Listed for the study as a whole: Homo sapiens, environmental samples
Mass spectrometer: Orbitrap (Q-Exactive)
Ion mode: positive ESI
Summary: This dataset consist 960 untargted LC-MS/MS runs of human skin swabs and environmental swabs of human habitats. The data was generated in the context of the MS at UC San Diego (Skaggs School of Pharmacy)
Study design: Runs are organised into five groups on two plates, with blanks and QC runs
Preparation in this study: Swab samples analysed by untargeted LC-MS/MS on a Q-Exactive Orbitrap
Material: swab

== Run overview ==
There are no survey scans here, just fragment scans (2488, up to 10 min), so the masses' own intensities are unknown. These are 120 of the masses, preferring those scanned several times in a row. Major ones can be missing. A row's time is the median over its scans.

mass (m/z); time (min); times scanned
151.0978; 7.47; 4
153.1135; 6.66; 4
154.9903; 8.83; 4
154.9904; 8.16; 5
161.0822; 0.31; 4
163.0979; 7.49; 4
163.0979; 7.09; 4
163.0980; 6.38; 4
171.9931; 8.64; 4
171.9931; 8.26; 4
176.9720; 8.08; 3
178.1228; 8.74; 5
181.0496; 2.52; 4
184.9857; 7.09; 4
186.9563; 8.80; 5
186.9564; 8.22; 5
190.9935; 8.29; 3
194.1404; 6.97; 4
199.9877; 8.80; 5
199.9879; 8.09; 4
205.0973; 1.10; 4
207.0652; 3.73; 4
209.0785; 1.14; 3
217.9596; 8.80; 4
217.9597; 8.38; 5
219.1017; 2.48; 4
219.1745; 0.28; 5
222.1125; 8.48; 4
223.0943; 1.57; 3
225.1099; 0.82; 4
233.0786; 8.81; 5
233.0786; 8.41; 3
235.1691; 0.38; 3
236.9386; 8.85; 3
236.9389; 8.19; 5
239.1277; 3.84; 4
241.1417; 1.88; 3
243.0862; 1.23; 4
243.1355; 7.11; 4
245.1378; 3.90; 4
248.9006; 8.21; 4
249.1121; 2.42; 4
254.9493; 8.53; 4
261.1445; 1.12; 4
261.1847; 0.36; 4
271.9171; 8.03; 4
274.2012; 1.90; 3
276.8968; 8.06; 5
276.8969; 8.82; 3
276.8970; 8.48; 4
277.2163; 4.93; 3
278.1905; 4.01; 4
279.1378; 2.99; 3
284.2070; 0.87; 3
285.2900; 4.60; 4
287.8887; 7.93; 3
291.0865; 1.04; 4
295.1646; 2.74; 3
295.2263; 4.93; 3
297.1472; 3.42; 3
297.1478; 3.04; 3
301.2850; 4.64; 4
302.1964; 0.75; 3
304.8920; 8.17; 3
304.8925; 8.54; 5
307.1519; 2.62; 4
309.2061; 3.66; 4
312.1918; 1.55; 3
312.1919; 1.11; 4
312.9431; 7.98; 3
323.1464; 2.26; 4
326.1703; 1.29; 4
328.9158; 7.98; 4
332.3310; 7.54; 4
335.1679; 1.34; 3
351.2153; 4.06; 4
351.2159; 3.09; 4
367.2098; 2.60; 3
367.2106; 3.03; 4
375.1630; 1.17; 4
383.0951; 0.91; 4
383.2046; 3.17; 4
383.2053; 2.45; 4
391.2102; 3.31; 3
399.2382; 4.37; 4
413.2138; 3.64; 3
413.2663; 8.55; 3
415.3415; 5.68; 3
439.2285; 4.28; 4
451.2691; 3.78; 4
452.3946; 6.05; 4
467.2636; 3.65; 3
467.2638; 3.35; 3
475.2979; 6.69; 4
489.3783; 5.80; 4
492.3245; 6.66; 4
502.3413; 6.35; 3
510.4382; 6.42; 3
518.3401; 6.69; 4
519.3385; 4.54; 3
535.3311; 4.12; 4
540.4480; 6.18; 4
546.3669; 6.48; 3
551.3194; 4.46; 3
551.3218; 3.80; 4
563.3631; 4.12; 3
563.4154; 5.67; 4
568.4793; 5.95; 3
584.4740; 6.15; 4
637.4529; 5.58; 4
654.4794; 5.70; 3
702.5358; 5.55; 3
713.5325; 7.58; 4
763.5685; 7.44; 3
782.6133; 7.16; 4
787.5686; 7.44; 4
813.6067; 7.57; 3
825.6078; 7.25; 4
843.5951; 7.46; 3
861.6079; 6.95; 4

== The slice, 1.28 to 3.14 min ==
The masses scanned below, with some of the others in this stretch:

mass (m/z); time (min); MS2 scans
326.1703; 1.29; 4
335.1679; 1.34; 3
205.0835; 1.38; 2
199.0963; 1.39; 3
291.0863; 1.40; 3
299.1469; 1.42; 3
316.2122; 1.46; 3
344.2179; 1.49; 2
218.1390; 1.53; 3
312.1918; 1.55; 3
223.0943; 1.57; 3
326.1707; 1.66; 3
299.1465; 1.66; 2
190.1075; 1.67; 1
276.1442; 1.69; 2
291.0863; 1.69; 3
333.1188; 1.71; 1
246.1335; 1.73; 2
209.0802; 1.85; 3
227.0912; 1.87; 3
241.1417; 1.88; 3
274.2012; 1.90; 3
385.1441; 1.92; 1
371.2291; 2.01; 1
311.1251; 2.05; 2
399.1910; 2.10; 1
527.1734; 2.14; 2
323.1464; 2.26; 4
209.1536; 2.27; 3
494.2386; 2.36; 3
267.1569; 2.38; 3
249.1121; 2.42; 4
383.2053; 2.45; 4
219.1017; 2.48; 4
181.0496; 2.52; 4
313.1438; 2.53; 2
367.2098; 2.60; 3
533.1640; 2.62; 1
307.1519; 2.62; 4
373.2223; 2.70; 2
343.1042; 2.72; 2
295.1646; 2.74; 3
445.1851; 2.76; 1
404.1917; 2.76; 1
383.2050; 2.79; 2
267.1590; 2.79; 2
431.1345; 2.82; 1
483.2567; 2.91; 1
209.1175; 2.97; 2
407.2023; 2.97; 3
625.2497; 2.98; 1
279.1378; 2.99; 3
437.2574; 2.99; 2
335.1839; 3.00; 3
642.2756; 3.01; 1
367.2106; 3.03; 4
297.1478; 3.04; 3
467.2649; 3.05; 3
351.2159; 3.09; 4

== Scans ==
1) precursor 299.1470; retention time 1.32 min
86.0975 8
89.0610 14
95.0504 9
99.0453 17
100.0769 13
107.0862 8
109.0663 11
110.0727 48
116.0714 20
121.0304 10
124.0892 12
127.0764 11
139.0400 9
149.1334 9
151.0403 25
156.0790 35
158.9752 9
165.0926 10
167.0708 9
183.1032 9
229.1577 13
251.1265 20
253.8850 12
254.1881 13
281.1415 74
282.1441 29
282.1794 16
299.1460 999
By mass alone: 149.1334 C11H17+, 116.0714 C5H10NO2+, 107.0862 C8H11+. No formula scored well. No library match.

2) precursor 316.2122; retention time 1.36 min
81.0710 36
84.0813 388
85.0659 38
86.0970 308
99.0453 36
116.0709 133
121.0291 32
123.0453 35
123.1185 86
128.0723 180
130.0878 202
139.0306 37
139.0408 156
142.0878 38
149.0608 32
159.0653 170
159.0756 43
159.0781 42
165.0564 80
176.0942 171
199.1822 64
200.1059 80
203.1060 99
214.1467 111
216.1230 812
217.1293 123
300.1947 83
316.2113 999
Ion C16H30NO5+, likely [M+H]+ of C16H29NO5; structure open. This scan alone may not settle the call. Confidence 0.81.
Chance of each structure for C16H29NO5 [M+H]+: COC(=O)CCC(=O)OCCN1C(C)(C)CC(O)CC1(C)C, p=31% | C=C(CC(=O)OC)OOCCN1C(C)(C)CC(O)CC1(C)C, p=14% | COC(=O)CCC(=O)OCCN1C(C)(C)CCC(O)C1(C)C, p=3% | not listed, p=52%
Annotated peaks: 84.0813: C5H10N+ | 86.0970: C5H12N+ | 116.0709: C5H10NO2+ | 159.0653: C7H11O4+ | 203.1060: C13H15O2+ | 216.1230: C10H18NO4+ | 316.2113: C16H30NO5+ precursor

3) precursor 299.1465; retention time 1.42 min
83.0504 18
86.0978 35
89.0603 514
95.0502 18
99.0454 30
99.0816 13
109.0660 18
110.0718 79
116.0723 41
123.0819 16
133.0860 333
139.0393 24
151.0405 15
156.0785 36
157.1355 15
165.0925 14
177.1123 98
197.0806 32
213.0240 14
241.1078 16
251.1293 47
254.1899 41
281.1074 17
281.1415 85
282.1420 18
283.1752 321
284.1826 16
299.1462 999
Ion C13H24NaO6+, likely [M+Na]+ of C13H24O6; structure open. This scan alone may not settle the call. Confidence 0.87.
Annotated peaks: 89.0603: C4H9O2+ | 133.0860: C6H13O3+ | 139.0393: C7H7O3+ | 177.1123: C8H17O4+ | 197.0806: C10H13O4+ | 299.1462: C13H24NaO6+ precursor

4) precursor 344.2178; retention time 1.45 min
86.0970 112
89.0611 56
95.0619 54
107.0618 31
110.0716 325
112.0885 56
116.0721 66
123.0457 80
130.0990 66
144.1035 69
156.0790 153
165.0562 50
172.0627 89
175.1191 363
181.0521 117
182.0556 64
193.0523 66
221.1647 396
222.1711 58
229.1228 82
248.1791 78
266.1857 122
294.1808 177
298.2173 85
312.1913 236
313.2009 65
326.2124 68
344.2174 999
Losses from the precursor: CH4O to 312.1913. By mass alone: 86.0970 C5H12N+. No formula scored well. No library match.

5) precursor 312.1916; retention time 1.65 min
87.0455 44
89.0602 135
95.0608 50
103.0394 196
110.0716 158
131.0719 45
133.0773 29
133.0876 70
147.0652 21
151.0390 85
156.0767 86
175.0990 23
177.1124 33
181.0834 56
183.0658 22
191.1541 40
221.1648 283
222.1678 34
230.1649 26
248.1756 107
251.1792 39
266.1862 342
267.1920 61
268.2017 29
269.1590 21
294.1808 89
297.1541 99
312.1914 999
Ion C15H26N3O4+, likely [M+H]+ of C15H25N3O4; structure open. Confidence 0.84. Class: Carboxylic acids and derivatives.
Chance of each structure for C15H25N3O4 [M+H]+: CC(C)CCCC(O)CC(=O)NC(Cc1cnc[nH]1)C(=O)O (in silico), p=8% | 3-hydroxynonanoyl histidine, CCCCCCC(O)CC(=O)NC(Cc1cnc[nH]1)C(=O)O (in silico), p=5% | CCCCCC(O)CCC(=O)NC(Cc1cnc[nH]1)C(=O)O (in silico), p=3% | not listed, p=84%
Annotated peaks: 95.0608: C5H7N2+ | 103.0394: C4H7O3+ | 110.0716: C5H8N3+ | 147.0652: C6H11O4+ | 151.0390: C8H7O3+ | 156.0767: C6H10N3O2+ | 183.0658: C9H11O4+ | 191.1541: C12H19N2+ | 221.1648: C13H21N2O+ loss of C2H5NO3 | 230.1649: C14H20N3+ | 248.1756: C14H22N3O+ loss of CH2O2 + H2O | 266.1862: C14H24N3O2+ loss of CH2O2 | 268.2017: C14H26N3O2+ loss of CO2 | 294.1808: C15H24N3O3+ loss of H2O | 312.1914: C15H26N3O4+ precursor

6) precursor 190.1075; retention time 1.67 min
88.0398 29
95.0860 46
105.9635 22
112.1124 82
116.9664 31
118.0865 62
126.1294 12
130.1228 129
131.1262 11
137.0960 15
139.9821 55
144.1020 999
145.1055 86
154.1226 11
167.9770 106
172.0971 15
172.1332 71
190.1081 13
Ion formula C8H16NO4+; adduct and structure open. Confidence 1.00. Class: Carboxylic acids and derivatives.
Annotated peaks: 95.0860: C7H11+ loss of CH5NO4 | 112.1124: C7H14N+ loss of CH2O4 | 118.0865: C5H12NO2+ loss of C3H4O2 | 144.1020: C7H14NO2+ loss of CH2O2 | 190.1081: C8H16NO4+ precursor

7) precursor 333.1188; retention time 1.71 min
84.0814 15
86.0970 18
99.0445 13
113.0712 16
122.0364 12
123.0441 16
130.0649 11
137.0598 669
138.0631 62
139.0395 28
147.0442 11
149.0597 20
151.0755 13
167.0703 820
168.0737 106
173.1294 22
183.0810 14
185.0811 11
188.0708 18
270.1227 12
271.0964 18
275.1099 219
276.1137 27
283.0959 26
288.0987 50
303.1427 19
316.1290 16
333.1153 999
Ranked ion formulas (unconfirmed): C15H17N4O5+, score 0.18. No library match.

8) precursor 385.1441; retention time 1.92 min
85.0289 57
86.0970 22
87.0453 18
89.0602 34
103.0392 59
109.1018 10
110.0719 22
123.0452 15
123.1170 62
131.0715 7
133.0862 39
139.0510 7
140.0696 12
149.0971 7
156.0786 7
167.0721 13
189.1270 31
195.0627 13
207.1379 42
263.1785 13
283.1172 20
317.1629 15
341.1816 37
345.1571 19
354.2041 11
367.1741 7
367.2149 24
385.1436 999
By mass alone: 133.0862 C6H13O3+, 123.1170 C9H15+, 109.1018 C8H13+, 103.0392 C4H7O3+, 89.0602 C4H9O2+, 86.0970 C5H12N+, 85.0289 C4H5O2+. No formula scored well. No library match.

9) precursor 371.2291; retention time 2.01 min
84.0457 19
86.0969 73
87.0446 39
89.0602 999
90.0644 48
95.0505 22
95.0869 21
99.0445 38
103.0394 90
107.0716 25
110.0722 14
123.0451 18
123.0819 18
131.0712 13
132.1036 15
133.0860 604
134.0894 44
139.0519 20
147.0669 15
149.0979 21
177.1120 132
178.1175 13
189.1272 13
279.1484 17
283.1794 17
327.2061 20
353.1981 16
[M+H]+ of C16H34O9, probably Octaethylene glycol, OCCOCCOCCOCCOCCOCCOCCOCCO. Confidence 0.90. Class: Organooxygen compounds.
Chance of each structure for C16H34O9 [M+H]+: Octaethylene glycol, OCCOCCOCCOCCOCCOCCOCCOCCO, p=90% | not listed, p=10%
Annotated peaks: 89.0602: C4H9O2+ (piece *CCOCCO) | 103.0394: C4H7O3+ | 133.0860: C6H13O3+ (piece *CCOCCOCCO) | 177.1120: C8H17O4+ (piece *CCOCCOCCOCCO)

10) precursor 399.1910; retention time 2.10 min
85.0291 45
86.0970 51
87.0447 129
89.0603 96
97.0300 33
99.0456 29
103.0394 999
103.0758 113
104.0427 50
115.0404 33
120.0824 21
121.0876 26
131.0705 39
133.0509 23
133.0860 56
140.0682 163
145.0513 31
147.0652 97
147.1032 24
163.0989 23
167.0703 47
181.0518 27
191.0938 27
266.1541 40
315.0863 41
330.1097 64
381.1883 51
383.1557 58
By mass alone: 133.0860 C6H13O3+, 103.0758 C5H11O2+, 103.0394 C4H7O3+, 89.0603 C4H9O2+, 87.0447 C4H7O2+, 86.0970 C5H12N+. No formula scored well. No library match.

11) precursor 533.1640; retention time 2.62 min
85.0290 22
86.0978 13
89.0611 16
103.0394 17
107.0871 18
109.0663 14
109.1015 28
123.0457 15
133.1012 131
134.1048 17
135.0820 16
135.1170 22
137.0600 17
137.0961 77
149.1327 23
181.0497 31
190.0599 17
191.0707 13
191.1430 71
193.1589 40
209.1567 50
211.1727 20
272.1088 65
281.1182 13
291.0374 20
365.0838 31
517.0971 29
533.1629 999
By mass alone: 149.1327 C11H17+, 135.1170 C10H15+, 133.1012 C10H13+, 109.1015 C8H13+, 103.0394 C4H7O3+, 85.0290 C4H5O2+. No formula scored well. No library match.

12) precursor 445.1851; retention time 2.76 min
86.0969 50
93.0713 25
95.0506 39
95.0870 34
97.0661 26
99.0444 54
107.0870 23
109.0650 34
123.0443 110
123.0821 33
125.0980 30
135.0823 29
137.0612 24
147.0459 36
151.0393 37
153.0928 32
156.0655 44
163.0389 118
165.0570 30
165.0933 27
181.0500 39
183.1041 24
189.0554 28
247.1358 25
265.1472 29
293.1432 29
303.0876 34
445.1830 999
By mass alone: 123.0443 C7H7O2+, 109.0650 C7H9O+, 99.0444 C5H7O2+, 86.0969 C5H12N+. No formula scored well. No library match.

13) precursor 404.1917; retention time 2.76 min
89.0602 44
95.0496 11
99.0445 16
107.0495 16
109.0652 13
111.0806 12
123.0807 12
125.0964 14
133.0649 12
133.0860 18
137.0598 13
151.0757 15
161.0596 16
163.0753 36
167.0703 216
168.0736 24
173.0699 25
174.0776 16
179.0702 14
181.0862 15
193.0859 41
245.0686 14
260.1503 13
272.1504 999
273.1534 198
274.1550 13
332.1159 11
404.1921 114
Ion C19H26N5O5+, likely [M+H]+ of C19H25N5O5; structure open. Confidence 0.85.
Chance of each structure for C19H25N5O5 [M+H]+: CCCCCC(=O)Cc1cnc2c3ncn(C4OC(CO)C(O)C4O)c3ncn12 (in silico), p=18% | Nc1nc(C#CCCCC2(O)CCC2)nc2c1ncn2C1OC(CO)C(O)C1O, p=3% | not listed, p=79%
Annotated peaks: 167.0703: C9H11O3+ | 193.0859: C11H13O3+ | 272.1504: C14H18N5O+ | 404.1921: C19H26N5O5+ precursor

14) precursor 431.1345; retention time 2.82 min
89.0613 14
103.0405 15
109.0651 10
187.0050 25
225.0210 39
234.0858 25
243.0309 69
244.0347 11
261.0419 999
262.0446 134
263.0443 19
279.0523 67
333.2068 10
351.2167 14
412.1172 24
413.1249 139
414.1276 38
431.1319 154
Losses from the precursor: H2O to 413.1249. Ranked ion formulas (unconfirmed): C23H19N4O5+, score 0.36. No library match.

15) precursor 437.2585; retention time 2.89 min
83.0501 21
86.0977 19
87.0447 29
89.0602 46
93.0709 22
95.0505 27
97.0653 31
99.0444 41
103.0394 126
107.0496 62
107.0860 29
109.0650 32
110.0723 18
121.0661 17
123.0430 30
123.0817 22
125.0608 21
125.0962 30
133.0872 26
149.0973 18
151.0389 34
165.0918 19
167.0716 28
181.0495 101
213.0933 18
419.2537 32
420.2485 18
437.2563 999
By mass alone: 165.0918 C10H13O2+, 125.0962 C8H13O+, 109.0650 C7H9O+, 107.0860 C8H11+, 107.0496 C7H7O+, 103.0394 C4H7O3+, 99.0444 C5H7O2+, 97.0653 C6H9O+, 89.0602 C4H9O2+, 87.0447 C4H7O2+. No formula scored well. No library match.

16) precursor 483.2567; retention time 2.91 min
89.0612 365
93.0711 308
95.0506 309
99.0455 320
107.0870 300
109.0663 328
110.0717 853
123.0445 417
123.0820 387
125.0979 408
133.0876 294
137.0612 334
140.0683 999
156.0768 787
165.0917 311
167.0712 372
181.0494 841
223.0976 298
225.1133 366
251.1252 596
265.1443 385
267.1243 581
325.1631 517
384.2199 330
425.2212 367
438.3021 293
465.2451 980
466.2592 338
Losses from the precursor: H2O to 465.2451. By mass alone: 167.0712 C9H11O3+, 165.0917 C10H13O2+, 156.0768 C6H10N3O2+, 123.0445 C7H7O2+. No formula scored well. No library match.

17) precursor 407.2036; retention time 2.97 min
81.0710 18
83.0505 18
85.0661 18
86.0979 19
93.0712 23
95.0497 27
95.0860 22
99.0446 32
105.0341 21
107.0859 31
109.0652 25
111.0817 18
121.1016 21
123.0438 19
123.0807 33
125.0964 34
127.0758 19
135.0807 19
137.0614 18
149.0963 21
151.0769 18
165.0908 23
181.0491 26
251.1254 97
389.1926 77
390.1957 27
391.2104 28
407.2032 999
Losses from the precursor: H2O to 389.1926. By mass alone: 149.0963 C10H13O+, 135.0807 C9H11O+, 127.0758 C7H11O2+, 125.0964 C8H13O+, 123.0807 C8H11O+, 121.1016 C9H13+, 109.0652 C7H9O+, 107.0859 C8H11+, 99.0446 C5H7O2+, 95.0860 C7H11+, 95.0497 C6H7O+. No formula scored well. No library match.

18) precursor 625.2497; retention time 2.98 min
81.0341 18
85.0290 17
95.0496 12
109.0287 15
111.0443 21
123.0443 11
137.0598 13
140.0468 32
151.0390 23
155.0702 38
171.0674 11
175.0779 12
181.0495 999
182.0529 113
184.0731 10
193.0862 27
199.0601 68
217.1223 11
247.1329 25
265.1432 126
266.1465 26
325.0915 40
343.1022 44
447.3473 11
[M+H]+ of C30H40O14; a weak lead is COc1cc(C(=O)OCC2OC(OC3CC4(C)COC(C)(C3)C4(O)C=CC(C)=CC(=O)O)C(O)C(O)C2O)cc(OC)c1O or something close to it. Confidence 0.64.
Annotated peaks: 181.0495: C9H9O4+ | 199.0601: C9H11O5+ | 265.1432: C15H21O4+ | 325.0915: C15H17O8+ | 343.1022: C15H19O9+

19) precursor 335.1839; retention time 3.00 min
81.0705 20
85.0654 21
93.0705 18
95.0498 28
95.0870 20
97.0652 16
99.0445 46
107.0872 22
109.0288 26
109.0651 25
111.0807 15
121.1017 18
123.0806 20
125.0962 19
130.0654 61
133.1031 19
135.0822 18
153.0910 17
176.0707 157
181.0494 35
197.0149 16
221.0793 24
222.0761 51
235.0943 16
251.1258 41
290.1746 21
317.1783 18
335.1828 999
Best ion formula, uncertain: C17H28NaO5+. This scan alone may not settle the call.

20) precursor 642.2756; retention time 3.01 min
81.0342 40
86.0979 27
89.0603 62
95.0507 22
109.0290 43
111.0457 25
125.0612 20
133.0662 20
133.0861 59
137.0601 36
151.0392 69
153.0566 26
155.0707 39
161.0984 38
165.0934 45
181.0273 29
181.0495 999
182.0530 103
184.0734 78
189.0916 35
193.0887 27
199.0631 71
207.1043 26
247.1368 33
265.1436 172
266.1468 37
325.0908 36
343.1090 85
Appears at about the same time as scan 18, and together they fit one molecule, C30H40O14, as [M+H]+ there and [M+NH4]+ here. [M+NH4]+ of C30H40O14; a weak lead is COc1cc(C(=O)OCC2OC(OC3CC4(C)COC(C)(C3)C4(O)C=CC(C)=CC(=O)O)C(O)C(O)C2O)cc(OC)c1O or something close to it. Confidence 0.56.
Annotated peaks: 89.0603: C4H9O2+ | 109.0290: C6H5O2+ | 133.0861: C6H13O3+ | 151.0392: C8H7O3+ | 181.0495: C9H9O4+ | 265.1436: C15H21O4+

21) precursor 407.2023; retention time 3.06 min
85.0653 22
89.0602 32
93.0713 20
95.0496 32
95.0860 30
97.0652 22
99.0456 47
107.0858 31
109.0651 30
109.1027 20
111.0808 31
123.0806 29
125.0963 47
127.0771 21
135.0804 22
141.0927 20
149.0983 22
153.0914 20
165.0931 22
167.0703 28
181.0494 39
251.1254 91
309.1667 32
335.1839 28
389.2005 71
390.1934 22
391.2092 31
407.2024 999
By mass alone: 125.0963 C8H13O+, 123.0806 C8H11O+, 111.0808 C7H11O+, 109.0651 C7H9O+, 107.0858 C8H11+, 97.0652 C6H9O+, 95.0860 C7H11+, 95.0496 C6H7O+, 89.0602 C4H9O2+, 85.0653 C5H9O+. No formula scored well. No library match.

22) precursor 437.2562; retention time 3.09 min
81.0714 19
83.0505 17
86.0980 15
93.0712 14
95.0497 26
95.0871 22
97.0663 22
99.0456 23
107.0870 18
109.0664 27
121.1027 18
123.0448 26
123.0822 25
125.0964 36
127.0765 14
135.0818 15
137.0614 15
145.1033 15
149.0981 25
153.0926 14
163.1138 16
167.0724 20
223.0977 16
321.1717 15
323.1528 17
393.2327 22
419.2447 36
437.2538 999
Losses from the precursor: H2O to 419.2447. By mass alone: 125.0964 C8H13O+, 123.0448 C7H7O2+, 95.0497 C6H7O+. No formula scored well. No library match.

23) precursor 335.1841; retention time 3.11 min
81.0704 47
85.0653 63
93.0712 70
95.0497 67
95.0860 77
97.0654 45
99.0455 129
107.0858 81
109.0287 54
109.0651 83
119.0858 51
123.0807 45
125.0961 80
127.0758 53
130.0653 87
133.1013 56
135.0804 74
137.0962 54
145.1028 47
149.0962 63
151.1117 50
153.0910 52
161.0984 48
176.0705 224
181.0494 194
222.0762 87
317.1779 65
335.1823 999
Ion C17H28NaO5+, likely [M+Na]+ of C17H28O5; structure open. This scan alone may not settle the call. Confidence 0.70.
Annotated peaks: 81.0704: C6H9+ | 85.0653: C5H9O+ | 95.0497: C6H7O+ | 95.0860: C7H11+ | 97.0654: C6H9O+ | 107.0858: C8H11+ | 109.0287: C6H5O2+ | 109.0651: C7H9O+ | 119.0858: C9H11+ | 123.0807: C8H11O+ | 125.0961: C8H13O+ | 127.0758: C7H11O2+ | 133.1013: C10H13+ | 135.0804: C9H11O+ | 137.0962: C9H13O+ | 149.0962: C10H13O+ | 151.1117: C10H15O+ | 153.0910: C9H13O2+ | 181.0494: C9H9O4+ | 335.1823: C17H28NaO5+ precursor

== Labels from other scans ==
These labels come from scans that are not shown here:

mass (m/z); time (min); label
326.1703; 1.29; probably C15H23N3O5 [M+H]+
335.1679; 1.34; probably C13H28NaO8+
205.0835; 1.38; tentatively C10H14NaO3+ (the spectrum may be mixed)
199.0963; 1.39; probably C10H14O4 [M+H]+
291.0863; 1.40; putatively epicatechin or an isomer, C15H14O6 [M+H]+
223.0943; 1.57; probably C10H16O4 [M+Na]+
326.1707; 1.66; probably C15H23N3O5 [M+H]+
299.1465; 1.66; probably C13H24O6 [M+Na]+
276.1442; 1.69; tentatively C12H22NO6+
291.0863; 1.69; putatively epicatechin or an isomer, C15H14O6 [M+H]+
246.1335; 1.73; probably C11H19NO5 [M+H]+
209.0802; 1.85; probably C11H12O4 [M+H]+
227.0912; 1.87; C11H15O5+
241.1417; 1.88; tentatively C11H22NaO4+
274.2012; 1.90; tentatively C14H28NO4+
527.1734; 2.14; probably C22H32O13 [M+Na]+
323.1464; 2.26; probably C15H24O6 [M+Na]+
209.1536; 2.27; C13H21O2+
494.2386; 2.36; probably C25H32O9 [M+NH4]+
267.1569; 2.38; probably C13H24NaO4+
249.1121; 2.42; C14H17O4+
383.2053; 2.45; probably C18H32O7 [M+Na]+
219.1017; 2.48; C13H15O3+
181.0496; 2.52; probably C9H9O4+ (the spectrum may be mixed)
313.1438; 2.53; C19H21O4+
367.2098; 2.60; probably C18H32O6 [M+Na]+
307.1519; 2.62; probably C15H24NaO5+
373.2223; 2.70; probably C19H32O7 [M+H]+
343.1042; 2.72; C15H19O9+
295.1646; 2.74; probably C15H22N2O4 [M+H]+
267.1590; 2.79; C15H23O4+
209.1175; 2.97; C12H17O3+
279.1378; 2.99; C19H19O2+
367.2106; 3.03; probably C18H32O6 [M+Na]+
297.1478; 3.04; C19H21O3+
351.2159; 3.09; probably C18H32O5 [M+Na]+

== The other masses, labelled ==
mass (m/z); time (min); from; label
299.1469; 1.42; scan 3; probably C13H24O6 [M+Na]+
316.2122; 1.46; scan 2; probably C16H29NO5 [M+H]+
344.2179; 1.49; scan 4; no label
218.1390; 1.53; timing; probably [M+NH4]+ of the molecule that gives 223.0943 (C10H16O4)
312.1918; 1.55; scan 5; probably C15H25N3O4 [M+H]+
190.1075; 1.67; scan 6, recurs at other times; C8H16NO4+ (perhaps background, or a peak's tail)
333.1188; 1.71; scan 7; no label
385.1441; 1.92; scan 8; no label
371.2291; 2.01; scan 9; likely Octaethylene glycol, C16H34O9 [M+H]+, usually a lab contaminant
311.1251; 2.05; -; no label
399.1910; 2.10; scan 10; no label
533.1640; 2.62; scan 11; no label
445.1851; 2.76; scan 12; no label
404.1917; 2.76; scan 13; probably C19H25N5O5 [M+H]+
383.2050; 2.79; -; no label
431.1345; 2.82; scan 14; no label
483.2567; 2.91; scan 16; no label
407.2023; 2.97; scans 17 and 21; no label
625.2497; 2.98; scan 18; tentatively COc1cc(C(=O)OCC2OC(OC3CC4(C)COC(C)(C3)C4(O)C=CC(C)=CC(=O)O)C(O)C(O)C2O)cc(OC)c1O or an isomer, C30H40O14 [M+H]+
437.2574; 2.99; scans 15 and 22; no label
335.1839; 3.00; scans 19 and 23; probably C17H28O5 [M+Na]+
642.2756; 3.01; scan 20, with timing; probably [M+NH4]+ of the molecule that gives 625.2497 (C30H40O14)
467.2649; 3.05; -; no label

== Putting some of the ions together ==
- At 1.57 min, 2 masses probably come from one molecule, C10H16O4: 223.0943 [M+Na]+ and 218.1390 [M+NH4]+.
- At 2.98 min, 2 masses probably come from one molecule, tentatively COc1cc(C(=O)OCC2OC(OC3CC4(C)COC(C)(C3)C4(O)C=CC(C)=CC(=O)O)C(O)C(O)C2O)cc(OC)c1O or an isomer (C30H40O14): 625.2497 [M+H]+ and 642.2756 [M+NH4]+.